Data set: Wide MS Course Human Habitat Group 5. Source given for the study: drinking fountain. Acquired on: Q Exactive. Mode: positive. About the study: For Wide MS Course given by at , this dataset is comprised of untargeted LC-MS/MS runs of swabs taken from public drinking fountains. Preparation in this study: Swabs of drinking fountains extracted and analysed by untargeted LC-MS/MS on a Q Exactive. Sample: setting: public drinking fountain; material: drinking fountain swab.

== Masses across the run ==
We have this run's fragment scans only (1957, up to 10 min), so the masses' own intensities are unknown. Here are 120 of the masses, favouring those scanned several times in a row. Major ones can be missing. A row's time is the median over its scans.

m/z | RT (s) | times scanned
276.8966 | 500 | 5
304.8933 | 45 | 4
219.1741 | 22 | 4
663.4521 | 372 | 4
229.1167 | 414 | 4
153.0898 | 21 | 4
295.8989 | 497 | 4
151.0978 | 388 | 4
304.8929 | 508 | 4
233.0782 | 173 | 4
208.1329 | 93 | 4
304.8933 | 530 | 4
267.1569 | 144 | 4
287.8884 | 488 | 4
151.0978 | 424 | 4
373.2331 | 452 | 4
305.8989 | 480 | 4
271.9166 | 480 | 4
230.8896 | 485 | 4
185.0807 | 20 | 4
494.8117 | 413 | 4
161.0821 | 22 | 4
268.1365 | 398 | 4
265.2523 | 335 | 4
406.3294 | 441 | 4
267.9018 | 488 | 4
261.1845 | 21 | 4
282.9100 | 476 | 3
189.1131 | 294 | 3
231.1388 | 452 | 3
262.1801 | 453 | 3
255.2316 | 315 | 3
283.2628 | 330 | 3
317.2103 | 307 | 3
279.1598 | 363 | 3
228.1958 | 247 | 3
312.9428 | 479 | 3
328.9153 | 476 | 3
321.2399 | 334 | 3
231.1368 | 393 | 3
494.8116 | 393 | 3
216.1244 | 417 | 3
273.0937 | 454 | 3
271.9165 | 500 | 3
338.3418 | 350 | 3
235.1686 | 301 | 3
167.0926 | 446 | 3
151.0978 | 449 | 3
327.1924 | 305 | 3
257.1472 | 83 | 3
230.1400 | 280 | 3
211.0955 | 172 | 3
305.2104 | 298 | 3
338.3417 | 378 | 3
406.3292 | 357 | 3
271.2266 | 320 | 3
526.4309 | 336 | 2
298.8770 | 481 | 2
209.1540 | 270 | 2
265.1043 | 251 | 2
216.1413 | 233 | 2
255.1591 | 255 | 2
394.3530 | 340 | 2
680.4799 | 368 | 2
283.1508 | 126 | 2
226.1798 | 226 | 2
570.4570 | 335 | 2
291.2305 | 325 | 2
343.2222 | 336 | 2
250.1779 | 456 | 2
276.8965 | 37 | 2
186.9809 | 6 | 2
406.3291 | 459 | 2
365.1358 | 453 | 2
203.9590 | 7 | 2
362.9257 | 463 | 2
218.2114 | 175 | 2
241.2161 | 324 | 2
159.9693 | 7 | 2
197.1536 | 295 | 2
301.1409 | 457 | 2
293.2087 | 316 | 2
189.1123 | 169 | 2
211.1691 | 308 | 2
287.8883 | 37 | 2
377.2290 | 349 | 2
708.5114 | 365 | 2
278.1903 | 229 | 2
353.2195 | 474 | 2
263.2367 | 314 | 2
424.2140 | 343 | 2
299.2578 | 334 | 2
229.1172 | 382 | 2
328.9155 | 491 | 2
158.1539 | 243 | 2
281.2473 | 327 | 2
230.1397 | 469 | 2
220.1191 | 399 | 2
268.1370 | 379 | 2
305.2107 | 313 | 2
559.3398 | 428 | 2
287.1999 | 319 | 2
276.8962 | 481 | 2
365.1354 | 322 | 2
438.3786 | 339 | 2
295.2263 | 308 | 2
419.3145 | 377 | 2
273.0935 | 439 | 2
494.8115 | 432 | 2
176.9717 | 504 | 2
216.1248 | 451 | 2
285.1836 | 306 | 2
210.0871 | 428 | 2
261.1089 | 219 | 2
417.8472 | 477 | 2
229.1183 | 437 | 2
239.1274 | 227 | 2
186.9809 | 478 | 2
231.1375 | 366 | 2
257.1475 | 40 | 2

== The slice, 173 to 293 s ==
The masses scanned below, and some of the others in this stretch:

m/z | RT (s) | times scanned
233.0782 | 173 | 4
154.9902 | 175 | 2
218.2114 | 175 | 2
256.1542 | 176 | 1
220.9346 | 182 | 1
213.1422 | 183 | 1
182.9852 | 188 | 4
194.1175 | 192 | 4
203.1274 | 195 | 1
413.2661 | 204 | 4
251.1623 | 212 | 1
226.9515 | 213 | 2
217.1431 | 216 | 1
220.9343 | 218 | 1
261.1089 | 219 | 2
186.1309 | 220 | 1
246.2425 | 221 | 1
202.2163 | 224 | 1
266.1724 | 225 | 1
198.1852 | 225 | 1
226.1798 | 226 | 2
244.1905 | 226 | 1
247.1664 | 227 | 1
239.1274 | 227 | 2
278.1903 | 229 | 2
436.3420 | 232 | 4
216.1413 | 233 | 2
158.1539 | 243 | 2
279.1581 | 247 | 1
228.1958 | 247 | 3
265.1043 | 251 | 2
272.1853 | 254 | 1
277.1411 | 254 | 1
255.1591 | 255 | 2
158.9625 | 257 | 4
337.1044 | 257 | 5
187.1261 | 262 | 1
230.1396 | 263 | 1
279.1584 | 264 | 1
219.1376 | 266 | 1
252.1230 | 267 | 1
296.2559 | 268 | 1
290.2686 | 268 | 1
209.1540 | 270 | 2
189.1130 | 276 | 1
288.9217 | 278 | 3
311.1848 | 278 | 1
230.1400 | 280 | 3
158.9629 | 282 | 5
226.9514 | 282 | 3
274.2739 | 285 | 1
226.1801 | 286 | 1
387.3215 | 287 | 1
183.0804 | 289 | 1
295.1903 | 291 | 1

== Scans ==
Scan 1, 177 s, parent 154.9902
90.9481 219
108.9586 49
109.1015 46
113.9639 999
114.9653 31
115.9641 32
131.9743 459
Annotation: Reads as inorganic or metal-containing ion.

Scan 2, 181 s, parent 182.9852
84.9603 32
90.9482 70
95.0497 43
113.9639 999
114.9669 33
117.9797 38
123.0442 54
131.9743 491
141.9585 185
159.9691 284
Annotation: Reads as inorganic or metal-containing ion.

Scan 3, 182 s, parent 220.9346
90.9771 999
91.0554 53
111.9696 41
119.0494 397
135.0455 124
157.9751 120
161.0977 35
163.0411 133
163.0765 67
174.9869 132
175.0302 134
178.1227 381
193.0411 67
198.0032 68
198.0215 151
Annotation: Reads as inorganic or metal-containing ion. This scan alone may not settle the call.

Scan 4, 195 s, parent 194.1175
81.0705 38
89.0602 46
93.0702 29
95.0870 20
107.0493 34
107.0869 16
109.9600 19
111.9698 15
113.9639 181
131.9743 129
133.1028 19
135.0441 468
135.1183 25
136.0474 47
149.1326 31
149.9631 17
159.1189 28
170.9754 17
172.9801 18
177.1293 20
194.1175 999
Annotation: Ion formula C11H16NO2+; adduct and structure open. This scan alone may not settle the call.
Annotated peaks:
  m/z 81.0705 C6H9+
  m/z 93.0702 C7H9+
  m/z 107.0493 C7H7O+
  m/z 135.0441 C8H7O2+
  m/z 135.1183 C10H15+
  m/z 194.1175 precursor

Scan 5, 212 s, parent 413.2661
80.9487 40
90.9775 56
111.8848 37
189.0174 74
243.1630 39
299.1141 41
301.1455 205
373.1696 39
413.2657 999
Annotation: Ion formula probably C24H38NaO4+.

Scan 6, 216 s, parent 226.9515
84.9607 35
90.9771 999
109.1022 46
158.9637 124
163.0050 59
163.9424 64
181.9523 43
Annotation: Reads as salt cluster ion.

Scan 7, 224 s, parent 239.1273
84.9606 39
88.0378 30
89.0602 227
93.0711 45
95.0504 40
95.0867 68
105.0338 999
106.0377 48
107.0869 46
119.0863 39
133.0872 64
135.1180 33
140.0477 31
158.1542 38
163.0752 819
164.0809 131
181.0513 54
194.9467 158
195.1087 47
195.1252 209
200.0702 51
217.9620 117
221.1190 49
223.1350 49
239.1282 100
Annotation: C13H19O4+; most likely C13H18O4 as [M+H]+. No structure assigned. This scan alone may not settle the call.
Annotated peaks:
  m/z 89.0602 C4H9O2+
  m/z 93.0711 C7H9+
  m/z 95.0504 C6H7O+
  m/z 95.0867 C7H11+
  m/z 105.0338 C7H5O+
  m/z 107.0869 C8H11+
  m/z 133.0872 C6H13O3+
  m/z 163.0752 C10H11O2+
  m/z 221.1190 C13H17O3+
  m/z 239.1282 precursor
Ranked candidates for C13H18O4 [M+H]+:
  2-[2-(2-methoxyethoxy)ethoxy]-1-phenylethanone, COCCOCCOCC(=O)c1ccccc1 (12%)
  1-(2-hydroxypropoxy)propan-2-yl benzoate, CC(O)COCC(C)OC(=O)c1ccccc1 (8%)
  none of these (80%)

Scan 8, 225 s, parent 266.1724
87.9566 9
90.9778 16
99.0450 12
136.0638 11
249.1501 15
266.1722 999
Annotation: Ion formula C13H25NNaO3+; adduct and structure open. Another ion of the same compound would help confirm this.

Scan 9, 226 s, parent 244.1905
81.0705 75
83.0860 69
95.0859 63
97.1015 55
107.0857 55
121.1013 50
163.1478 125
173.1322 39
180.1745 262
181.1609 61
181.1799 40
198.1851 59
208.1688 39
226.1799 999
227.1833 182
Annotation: Ion formula C13H26NO3+; adduct and structure open. Another ion of the same compound would help confirm this.

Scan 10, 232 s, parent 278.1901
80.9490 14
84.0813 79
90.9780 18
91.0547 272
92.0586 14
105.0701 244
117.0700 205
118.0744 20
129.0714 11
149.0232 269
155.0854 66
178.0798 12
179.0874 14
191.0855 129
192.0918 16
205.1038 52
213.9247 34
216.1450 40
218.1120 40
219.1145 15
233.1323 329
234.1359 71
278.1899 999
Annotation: Ion formula C20H24N+; adduct and structure open. Likely class: Dibenzocycloheptenes.
Annotated peaks:
  m/z 84.0813 C5H10N+
  m/z 91.0547 C7H7+
  m/z 105.0701 C8H9+
  m/z 117.0700 C9H9+
  m/z 155.0854 C12H11+
  m/z 191.0855 C15H11+
  m/z 278.1899 precursor

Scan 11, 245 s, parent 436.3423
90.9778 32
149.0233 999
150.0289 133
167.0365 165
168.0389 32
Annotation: C26H46NO4+; most likely C26H42O4 as [M+NH4]+. No structure assigned. Likely class: Benzene and substituted derivatives.
Annotated peaks:
  m/z 149.0233 C8H5O3+
Ranked candidates for C26H42O4 [M+NH4]+:
  Dinonyl phthalate, CCCCCCCCCOC(=O)c1ccccc1C(=O)OCCCCCCCCC (10%)
  dinonan-2-yl benzene-1,3-dicarboxylate, CCCCCCCC(C)OC(=O)c1cccc(C(=O)OC(C)CCCCCCC)c1 (3%)
  Di(2,6-dimethyl-4-heptyl) phthalate, CC(C)CC(CC(C)C)OC(=O)c1ccccc1C(=O)OC(CC(C)C)CC(C)C (3%)
  none of these (84%)

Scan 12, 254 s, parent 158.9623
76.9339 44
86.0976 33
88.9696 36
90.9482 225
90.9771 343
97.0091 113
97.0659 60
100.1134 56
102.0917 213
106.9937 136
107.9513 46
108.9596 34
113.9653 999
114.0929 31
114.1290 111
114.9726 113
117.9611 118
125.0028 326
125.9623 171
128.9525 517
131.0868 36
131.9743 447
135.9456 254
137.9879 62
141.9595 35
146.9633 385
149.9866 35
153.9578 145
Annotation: Reads as salt cluster ion.

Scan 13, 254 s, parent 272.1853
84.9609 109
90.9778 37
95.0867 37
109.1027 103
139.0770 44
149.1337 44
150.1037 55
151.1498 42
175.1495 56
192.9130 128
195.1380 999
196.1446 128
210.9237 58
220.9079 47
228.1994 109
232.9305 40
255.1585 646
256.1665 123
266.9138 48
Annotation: C14H26NO4+; most likely C14H22O4 as [M+NH4]+. No structure assigned.

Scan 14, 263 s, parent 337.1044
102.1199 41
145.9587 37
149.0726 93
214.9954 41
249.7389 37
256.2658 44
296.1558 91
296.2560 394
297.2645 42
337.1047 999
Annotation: Ion formula C18H18NaO5+; adduct and structure open. Another ion of the same compound would help confirm this.

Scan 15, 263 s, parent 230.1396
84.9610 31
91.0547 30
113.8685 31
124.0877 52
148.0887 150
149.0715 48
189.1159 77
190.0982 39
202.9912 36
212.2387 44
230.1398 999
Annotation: Ion formula C12H16N5+; adduct and structure open. This scan alone may not settle the call.

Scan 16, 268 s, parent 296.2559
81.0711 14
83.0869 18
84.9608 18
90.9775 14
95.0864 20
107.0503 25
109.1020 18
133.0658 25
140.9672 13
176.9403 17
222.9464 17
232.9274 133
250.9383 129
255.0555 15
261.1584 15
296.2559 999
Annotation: Ion formula C16H35NNaO2+; adduct and structure open. Another ion of the same compound would help confirm this.

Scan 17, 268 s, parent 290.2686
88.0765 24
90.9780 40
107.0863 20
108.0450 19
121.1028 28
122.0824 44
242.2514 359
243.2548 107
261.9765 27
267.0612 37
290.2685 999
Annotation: Ion formula probably C16H36NO3+. Another ion of the same compound would help confirm this.

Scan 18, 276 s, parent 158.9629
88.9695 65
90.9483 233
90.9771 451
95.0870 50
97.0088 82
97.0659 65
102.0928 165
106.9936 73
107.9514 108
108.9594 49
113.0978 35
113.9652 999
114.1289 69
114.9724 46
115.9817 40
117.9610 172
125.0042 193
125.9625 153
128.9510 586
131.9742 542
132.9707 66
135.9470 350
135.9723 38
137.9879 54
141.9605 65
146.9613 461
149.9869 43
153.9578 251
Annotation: Reads as salt cluster ion.

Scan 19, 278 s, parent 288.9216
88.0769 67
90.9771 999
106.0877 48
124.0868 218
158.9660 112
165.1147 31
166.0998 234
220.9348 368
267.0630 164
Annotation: Reads as inorganic or metal-containing ion.

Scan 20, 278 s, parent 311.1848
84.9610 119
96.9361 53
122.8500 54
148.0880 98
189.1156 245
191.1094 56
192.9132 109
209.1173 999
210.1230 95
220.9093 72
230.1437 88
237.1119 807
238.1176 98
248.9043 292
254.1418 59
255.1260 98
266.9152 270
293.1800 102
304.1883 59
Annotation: Ion formula probably C17H27O5+. Another ion of the same compound would help confirm this.

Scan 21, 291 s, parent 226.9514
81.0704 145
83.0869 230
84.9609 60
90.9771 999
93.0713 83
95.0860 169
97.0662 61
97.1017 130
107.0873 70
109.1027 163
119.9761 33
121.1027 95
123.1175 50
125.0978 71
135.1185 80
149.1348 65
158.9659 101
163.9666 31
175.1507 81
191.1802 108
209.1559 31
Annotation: Reads as salt cluster ion.

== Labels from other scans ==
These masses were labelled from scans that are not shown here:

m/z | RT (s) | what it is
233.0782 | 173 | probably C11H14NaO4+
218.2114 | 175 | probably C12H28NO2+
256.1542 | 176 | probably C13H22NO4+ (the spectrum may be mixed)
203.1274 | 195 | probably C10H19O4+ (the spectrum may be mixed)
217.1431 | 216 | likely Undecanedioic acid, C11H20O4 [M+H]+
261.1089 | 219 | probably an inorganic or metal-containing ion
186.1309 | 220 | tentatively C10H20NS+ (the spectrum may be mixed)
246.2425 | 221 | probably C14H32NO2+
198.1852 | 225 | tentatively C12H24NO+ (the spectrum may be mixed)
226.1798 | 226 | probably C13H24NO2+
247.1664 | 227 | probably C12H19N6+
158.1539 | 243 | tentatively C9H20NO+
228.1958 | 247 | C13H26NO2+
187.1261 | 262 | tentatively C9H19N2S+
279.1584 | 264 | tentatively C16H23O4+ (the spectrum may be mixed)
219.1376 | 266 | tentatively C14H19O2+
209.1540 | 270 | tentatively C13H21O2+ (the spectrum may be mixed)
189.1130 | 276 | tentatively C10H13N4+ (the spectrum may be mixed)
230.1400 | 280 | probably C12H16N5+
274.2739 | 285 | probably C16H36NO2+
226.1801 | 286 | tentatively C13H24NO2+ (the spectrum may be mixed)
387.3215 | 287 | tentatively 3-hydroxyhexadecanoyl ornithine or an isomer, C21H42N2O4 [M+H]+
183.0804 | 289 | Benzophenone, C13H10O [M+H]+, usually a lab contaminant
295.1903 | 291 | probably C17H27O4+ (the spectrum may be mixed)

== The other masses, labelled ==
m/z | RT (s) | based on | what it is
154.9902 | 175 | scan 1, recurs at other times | probably an inorganic or metal-containing ion (perhaps background, or a peak's tail)
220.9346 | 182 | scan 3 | probably an inorganic or metal-containing ion
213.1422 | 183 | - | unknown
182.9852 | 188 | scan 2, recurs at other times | probably an inorganic or metal-containing ion (perhaps background, or a peak's tail)
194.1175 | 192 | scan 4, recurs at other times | probably C11H16NO2+ (perhaps background, or a peak's tail)
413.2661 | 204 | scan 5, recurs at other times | tentatively C24H38NaO4+ (perhaps background, or a peak's tail)
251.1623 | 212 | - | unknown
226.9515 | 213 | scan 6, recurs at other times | probably a salt cluster ion (perhaps background, or a peak's tail)
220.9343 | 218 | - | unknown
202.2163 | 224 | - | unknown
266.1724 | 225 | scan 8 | probably C13H25NNaO3+
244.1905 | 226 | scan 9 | probably C13H26NO3+
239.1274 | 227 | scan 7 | probably C13H18O4 [M+H]+
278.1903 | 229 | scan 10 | C20H24N+
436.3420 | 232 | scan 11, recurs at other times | probably C26H42O4 [M+NH4]+ (perhaps background, or a peak's tail)
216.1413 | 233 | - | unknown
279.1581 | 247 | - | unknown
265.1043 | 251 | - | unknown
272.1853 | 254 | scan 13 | probably C14H22O4 [M+NH4]+
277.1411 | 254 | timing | probably [M+Na]+ of the molecule that gives 272.1853 (C14H22O4)
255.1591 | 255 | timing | probably [M+H]+ of the molecule that gives 272.1853 (C14H22O4)
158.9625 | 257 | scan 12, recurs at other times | probably a salt cluster ion (perhaps background, or a peak's tail)
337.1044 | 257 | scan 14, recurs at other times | probably C18H18NaO5+ (perhaps background, or a peak's tail)
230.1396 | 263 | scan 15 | probably C12H16N5+
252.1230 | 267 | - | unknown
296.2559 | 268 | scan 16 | probably C16H35NNaO2+
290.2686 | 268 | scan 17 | tentatively C16H36NO3+
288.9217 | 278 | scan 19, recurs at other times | probably an inorganic or metal-containing ion (perhaps background, or a peak's tail)
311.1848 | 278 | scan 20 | tentatively C17H27O5+
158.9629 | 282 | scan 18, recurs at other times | probably a salt cluster ion (perhaps background, or a peak's tail)
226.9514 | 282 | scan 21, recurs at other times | probably a salt cluster ion (perhaps background, or a peak's tail)

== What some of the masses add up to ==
- At 254 s, 3 masses probably come from one molecule, C14H22O4: 272.1853 [M+NH4]+, 255.1591 [M+H]+ and 277.1411 [M+Na]+.